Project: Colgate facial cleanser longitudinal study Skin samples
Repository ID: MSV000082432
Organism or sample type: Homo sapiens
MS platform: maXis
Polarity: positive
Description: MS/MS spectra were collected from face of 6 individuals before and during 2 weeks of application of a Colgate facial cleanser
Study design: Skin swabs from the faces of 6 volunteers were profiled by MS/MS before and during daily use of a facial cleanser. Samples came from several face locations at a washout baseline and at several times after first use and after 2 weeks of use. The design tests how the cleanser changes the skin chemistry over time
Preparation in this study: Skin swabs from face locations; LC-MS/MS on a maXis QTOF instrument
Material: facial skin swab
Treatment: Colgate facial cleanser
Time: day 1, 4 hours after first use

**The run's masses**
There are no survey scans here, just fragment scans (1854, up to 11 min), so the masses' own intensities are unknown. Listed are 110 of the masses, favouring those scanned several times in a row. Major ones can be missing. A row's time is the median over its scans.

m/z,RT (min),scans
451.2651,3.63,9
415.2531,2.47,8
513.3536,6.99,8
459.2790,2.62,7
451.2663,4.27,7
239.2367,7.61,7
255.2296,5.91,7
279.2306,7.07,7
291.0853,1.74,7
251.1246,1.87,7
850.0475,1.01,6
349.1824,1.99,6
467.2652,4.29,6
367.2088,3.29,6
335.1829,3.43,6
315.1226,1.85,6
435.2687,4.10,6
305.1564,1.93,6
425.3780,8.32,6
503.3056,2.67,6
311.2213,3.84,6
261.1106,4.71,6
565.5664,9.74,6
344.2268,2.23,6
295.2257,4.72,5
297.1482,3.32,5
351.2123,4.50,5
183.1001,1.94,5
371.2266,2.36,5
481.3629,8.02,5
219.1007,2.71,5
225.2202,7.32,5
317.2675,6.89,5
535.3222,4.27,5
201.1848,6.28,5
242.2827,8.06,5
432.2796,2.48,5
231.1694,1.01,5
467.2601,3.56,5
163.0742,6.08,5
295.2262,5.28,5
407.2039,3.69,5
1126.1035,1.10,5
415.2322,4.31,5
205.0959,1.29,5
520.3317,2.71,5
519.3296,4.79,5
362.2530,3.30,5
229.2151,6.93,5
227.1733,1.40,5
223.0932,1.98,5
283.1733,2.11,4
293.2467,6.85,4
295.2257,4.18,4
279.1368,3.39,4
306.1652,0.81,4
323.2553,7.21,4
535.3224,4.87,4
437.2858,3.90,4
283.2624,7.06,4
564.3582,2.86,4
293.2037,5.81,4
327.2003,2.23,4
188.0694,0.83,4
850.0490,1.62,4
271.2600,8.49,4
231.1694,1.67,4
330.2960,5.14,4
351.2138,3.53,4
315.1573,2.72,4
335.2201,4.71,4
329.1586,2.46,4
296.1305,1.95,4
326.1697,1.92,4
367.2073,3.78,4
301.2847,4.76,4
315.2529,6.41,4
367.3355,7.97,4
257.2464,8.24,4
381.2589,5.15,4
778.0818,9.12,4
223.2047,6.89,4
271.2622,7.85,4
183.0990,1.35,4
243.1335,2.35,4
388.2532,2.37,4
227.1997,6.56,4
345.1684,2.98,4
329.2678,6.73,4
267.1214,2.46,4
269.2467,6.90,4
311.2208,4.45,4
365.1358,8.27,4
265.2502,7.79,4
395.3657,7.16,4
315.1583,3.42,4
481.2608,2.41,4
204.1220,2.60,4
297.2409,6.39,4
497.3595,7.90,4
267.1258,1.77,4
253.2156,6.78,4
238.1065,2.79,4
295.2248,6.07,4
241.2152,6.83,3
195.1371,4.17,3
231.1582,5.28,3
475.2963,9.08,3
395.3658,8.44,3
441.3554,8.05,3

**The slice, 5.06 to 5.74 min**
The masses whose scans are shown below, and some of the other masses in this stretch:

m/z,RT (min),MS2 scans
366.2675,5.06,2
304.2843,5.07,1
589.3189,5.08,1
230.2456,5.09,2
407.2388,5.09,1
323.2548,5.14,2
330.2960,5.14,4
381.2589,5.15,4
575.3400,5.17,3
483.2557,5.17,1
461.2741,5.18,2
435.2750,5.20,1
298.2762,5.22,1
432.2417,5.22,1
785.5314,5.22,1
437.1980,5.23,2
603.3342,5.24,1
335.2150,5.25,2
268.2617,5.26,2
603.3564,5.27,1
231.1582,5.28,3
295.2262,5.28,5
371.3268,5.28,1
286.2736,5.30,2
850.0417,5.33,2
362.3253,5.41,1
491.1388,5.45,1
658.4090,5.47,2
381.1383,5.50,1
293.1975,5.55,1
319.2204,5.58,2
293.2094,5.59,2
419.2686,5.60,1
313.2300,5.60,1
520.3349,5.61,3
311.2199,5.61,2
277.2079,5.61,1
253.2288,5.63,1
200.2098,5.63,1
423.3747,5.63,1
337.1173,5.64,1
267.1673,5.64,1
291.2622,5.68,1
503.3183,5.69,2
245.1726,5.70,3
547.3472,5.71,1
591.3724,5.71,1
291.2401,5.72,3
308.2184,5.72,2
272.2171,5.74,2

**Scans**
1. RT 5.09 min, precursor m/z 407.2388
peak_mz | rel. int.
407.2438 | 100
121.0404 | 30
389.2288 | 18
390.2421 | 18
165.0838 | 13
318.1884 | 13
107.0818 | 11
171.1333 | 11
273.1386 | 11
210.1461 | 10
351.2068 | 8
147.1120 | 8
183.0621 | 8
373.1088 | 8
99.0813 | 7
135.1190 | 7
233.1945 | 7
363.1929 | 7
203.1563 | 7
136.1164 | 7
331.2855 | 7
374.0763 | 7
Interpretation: Precursor loses H2O to 389.2288. By mass alone: 147.1120 C6H15N2O2+, 99.0813 C6H11O+.

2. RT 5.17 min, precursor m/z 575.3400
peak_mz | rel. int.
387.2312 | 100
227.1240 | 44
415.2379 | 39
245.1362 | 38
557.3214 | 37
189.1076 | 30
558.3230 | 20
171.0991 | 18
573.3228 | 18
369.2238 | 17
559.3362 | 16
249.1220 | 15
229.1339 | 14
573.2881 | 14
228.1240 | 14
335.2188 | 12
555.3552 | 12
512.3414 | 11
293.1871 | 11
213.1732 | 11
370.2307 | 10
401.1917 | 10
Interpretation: Tentative composition C29H51O11+. This ion alone may not settle the call. Much of the strong signal is not assigned to this ion.

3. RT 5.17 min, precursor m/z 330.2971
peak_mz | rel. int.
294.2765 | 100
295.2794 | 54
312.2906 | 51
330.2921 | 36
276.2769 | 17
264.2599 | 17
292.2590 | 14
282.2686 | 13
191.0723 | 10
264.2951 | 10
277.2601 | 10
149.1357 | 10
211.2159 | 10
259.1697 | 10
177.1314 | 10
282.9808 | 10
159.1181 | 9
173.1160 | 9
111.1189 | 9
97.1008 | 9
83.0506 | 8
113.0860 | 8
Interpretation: The ion is C19H40NO3+. This scan alone may not settle the call.

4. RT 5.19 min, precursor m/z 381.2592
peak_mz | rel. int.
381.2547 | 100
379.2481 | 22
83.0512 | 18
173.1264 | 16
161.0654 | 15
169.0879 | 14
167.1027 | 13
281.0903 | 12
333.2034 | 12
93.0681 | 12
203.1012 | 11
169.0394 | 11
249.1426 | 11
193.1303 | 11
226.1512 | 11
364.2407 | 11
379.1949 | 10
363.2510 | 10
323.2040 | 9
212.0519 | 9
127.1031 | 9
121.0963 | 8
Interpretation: Precursor loses H2O to 363.2510. By mass alone: 121.0963 C4H13N2O2+.

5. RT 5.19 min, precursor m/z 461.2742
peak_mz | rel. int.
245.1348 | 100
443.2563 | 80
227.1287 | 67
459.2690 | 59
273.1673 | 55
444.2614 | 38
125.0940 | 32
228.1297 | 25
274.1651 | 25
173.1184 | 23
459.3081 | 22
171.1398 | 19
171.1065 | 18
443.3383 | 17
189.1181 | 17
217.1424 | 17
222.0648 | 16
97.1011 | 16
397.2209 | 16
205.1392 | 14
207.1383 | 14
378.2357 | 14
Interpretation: The ion is C23H41O9+. This scan alone may not settle the call. Much of the strong signal is not assigned to this ion.

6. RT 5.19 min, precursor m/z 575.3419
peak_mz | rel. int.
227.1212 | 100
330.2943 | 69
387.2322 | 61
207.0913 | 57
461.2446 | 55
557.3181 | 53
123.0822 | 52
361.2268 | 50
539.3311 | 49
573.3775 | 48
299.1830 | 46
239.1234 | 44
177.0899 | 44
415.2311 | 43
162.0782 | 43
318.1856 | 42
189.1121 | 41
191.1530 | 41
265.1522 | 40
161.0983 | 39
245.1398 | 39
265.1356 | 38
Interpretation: The ion is C29H51O11+. This scan alone may not settle the call. Much of the strong signal is not assigned to this ion.

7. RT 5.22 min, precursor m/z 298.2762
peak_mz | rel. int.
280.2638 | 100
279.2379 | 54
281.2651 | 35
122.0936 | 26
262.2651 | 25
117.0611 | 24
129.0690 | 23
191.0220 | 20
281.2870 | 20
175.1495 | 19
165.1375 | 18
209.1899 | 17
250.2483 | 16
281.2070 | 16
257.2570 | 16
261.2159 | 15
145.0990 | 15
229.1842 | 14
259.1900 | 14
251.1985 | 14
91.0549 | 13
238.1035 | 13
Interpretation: The ion is C18H36NO2+. This scan alone may not settle the call. Much of the strong signal is not assigned to this ion.

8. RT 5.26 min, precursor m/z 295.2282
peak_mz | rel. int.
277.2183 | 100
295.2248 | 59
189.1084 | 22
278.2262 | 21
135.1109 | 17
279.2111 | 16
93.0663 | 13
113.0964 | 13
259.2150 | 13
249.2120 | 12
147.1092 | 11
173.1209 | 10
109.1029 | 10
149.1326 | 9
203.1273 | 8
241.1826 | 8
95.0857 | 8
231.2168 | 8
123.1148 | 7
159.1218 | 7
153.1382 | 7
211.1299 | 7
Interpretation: The ion is C18H31O3+. This scan alone may not settle the call.

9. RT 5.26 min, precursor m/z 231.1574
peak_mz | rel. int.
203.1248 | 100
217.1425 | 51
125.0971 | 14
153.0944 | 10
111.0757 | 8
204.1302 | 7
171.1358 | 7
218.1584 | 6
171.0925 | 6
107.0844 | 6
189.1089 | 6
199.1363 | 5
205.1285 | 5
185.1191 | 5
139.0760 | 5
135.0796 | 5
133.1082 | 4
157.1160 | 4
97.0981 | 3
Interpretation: Tentative composition C12H23O4+. This scan alone may not settle the call. Much of the strong signal is not assigned to this ion.

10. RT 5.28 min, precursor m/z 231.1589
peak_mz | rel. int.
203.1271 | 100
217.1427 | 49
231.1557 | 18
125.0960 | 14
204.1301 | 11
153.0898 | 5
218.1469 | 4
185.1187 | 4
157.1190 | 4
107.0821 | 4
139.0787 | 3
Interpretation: [M+H]+ of C12H22O4; best candidate, uncertain: 9-O-ethyl 1-O-methyl nonanedioate, CCOC(=O)CCCCCCCC(=O)OC. Estimated probability 0.63. Likely class: Fatty Acyls.
Candidates for C12H22O4 [M+H]+, with the chance of each: 9-O-ethyl 1-O-methyl nonanedioate, CCOC(=O)CCCCCCCC(=O)OC 63% | other 37%
Assigned peaks: 125.0960 C8H13O+ | 153.0898 C9H13O2+ | 203.1271 C10H19O4+ loss of C2H4 | 217.1427 C11H21O4+ loss of CH2

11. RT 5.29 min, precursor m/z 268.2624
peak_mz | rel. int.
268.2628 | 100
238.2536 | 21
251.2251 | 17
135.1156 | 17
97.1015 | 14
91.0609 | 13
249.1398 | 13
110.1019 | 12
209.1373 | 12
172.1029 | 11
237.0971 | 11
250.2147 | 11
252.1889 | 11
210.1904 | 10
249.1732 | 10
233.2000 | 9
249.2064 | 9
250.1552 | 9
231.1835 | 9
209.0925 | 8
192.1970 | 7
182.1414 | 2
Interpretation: Tentative composition C17H34NO+.

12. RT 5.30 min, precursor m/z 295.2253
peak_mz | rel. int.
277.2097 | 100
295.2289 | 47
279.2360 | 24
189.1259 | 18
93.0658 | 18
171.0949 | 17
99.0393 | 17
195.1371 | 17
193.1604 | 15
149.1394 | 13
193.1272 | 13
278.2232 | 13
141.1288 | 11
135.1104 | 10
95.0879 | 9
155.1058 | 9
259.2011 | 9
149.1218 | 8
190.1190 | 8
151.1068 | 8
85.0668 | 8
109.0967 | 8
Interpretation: Tentative composition C18H31O3+. Much of the strong signal is not assigned to this ion.

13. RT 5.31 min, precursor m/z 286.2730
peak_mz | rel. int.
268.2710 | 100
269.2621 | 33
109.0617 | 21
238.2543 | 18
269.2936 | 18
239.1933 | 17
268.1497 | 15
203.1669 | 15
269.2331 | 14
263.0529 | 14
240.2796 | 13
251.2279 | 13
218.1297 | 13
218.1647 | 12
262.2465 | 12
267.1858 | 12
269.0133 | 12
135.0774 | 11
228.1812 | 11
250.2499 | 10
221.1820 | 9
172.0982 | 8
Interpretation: Tentative composition C17H36NO2+. Much of the strong signal is not assigned to this ion.

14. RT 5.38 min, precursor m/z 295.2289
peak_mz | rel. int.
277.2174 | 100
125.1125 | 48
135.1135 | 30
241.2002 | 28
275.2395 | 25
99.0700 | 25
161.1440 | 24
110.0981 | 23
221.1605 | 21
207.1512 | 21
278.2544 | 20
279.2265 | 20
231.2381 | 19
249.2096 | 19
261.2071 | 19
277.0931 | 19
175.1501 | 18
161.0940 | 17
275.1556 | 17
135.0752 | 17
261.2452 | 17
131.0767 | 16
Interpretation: The ion is C18H31O3+. This scan alone may not settle the call. Much of the strong signal is not assigned to this ion.

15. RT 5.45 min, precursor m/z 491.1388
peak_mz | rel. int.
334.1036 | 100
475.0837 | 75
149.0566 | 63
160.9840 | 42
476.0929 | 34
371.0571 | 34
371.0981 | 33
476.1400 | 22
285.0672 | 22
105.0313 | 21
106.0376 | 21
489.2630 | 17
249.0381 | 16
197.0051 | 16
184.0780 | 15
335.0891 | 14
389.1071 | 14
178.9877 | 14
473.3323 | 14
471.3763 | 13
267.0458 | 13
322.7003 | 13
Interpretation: No confident match or formula.

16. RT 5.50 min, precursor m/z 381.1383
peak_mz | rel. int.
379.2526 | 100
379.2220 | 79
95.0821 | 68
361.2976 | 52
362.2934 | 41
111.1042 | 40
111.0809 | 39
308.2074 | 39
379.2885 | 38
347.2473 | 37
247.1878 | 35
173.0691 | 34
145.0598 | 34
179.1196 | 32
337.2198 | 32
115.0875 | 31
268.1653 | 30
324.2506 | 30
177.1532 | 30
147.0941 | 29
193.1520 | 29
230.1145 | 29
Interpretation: By mass alone: 145.0598 C5H9N2O3+, 115.0875 C5H11N2O+.

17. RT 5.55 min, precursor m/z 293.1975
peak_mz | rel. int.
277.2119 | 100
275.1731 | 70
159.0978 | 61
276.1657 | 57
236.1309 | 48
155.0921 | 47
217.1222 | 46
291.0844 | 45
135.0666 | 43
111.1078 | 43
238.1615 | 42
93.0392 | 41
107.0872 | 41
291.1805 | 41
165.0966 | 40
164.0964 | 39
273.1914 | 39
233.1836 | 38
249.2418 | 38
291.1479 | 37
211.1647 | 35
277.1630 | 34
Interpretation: Precursor loses HF to 273.1914.

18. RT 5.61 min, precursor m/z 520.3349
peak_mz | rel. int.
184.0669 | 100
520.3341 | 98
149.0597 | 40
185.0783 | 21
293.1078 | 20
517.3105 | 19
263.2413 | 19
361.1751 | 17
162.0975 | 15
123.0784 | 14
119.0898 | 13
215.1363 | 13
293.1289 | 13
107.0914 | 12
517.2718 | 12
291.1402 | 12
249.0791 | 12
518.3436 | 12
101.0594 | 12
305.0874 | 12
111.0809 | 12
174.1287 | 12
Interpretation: The ion is C26H51NO7P+. This scan alone may not settle the call.

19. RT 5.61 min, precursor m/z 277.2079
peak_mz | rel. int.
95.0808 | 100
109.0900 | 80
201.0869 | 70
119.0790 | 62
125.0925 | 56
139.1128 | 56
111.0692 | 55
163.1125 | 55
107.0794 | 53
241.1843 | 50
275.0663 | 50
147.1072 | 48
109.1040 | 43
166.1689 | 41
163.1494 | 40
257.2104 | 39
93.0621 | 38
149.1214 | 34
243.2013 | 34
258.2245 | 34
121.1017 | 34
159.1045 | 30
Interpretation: Not annotated.

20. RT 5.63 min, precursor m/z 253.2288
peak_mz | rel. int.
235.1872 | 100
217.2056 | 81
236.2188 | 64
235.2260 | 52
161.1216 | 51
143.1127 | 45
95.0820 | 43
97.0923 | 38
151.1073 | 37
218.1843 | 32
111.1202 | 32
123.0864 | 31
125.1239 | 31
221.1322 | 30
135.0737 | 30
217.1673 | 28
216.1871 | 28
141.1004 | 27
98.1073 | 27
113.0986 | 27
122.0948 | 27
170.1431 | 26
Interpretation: Unknown.

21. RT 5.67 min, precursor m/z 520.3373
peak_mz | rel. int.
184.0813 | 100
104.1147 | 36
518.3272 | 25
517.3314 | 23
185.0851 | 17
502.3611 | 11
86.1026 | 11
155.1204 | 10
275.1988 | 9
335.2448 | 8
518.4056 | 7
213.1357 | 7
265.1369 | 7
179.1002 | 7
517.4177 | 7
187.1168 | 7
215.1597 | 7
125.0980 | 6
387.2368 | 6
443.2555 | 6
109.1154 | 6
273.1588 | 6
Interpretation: The ion is C26H51NO7P+. This scan alone may not settle the call.

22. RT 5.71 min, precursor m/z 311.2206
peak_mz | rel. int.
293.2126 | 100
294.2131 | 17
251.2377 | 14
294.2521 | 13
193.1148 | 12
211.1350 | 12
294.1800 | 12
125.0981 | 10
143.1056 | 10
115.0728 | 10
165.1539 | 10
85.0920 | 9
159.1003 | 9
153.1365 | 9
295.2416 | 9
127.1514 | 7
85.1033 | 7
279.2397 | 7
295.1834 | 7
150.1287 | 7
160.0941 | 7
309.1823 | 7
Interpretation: Ion C18H31O4+, likely [M+H]+ of C18H30O4; structure open. Estimated probability 0.78.
Assigned peaks: 143.1056 C8H15O2+ | 159.1003 C8H15O3+ | 293.2126 C18H29O3+ loss of H2O

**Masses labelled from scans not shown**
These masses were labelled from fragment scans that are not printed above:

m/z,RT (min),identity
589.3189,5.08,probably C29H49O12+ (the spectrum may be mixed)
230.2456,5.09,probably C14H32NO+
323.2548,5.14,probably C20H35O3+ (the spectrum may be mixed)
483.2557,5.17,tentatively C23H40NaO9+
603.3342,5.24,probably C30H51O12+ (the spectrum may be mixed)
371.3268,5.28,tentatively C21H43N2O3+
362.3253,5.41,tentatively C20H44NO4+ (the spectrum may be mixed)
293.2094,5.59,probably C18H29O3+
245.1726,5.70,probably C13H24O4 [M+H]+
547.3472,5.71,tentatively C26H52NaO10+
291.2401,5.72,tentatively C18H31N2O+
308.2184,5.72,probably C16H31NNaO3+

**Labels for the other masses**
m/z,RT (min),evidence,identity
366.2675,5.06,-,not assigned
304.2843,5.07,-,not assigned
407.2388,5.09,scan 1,not assigned
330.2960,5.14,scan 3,probably C19H40NO3+
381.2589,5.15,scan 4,not assigned
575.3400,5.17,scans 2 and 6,tentatively C29H51O11+ (the spectrum may be mixed)
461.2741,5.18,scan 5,probably C23H41O9+ (the spectrum may be mixed)
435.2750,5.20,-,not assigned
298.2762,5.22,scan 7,probably C18H36NO2+ (the spectrum may be mixed)
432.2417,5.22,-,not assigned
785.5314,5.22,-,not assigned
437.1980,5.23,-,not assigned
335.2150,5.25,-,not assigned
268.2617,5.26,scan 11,tentatively C17H34NO+
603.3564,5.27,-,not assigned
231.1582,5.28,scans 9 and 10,"tentatively 9-O-ethyl 1-O-methyl nonanedioate, C12H22O4 [M+H]+"
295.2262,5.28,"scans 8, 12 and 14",probably C18H31O3+
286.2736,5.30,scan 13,tentatively C17H36NO2+ (the spectrum may be mixed)
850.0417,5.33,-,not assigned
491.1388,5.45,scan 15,not assigned
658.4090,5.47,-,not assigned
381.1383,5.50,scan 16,not assigned
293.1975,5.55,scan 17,not assigned
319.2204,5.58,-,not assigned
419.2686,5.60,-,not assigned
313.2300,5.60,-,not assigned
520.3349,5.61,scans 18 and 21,probably C26H51NO7P+
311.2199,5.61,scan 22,probably C18H30O4 [M+H]+
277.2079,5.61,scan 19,not assigned
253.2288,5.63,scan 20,not assigned
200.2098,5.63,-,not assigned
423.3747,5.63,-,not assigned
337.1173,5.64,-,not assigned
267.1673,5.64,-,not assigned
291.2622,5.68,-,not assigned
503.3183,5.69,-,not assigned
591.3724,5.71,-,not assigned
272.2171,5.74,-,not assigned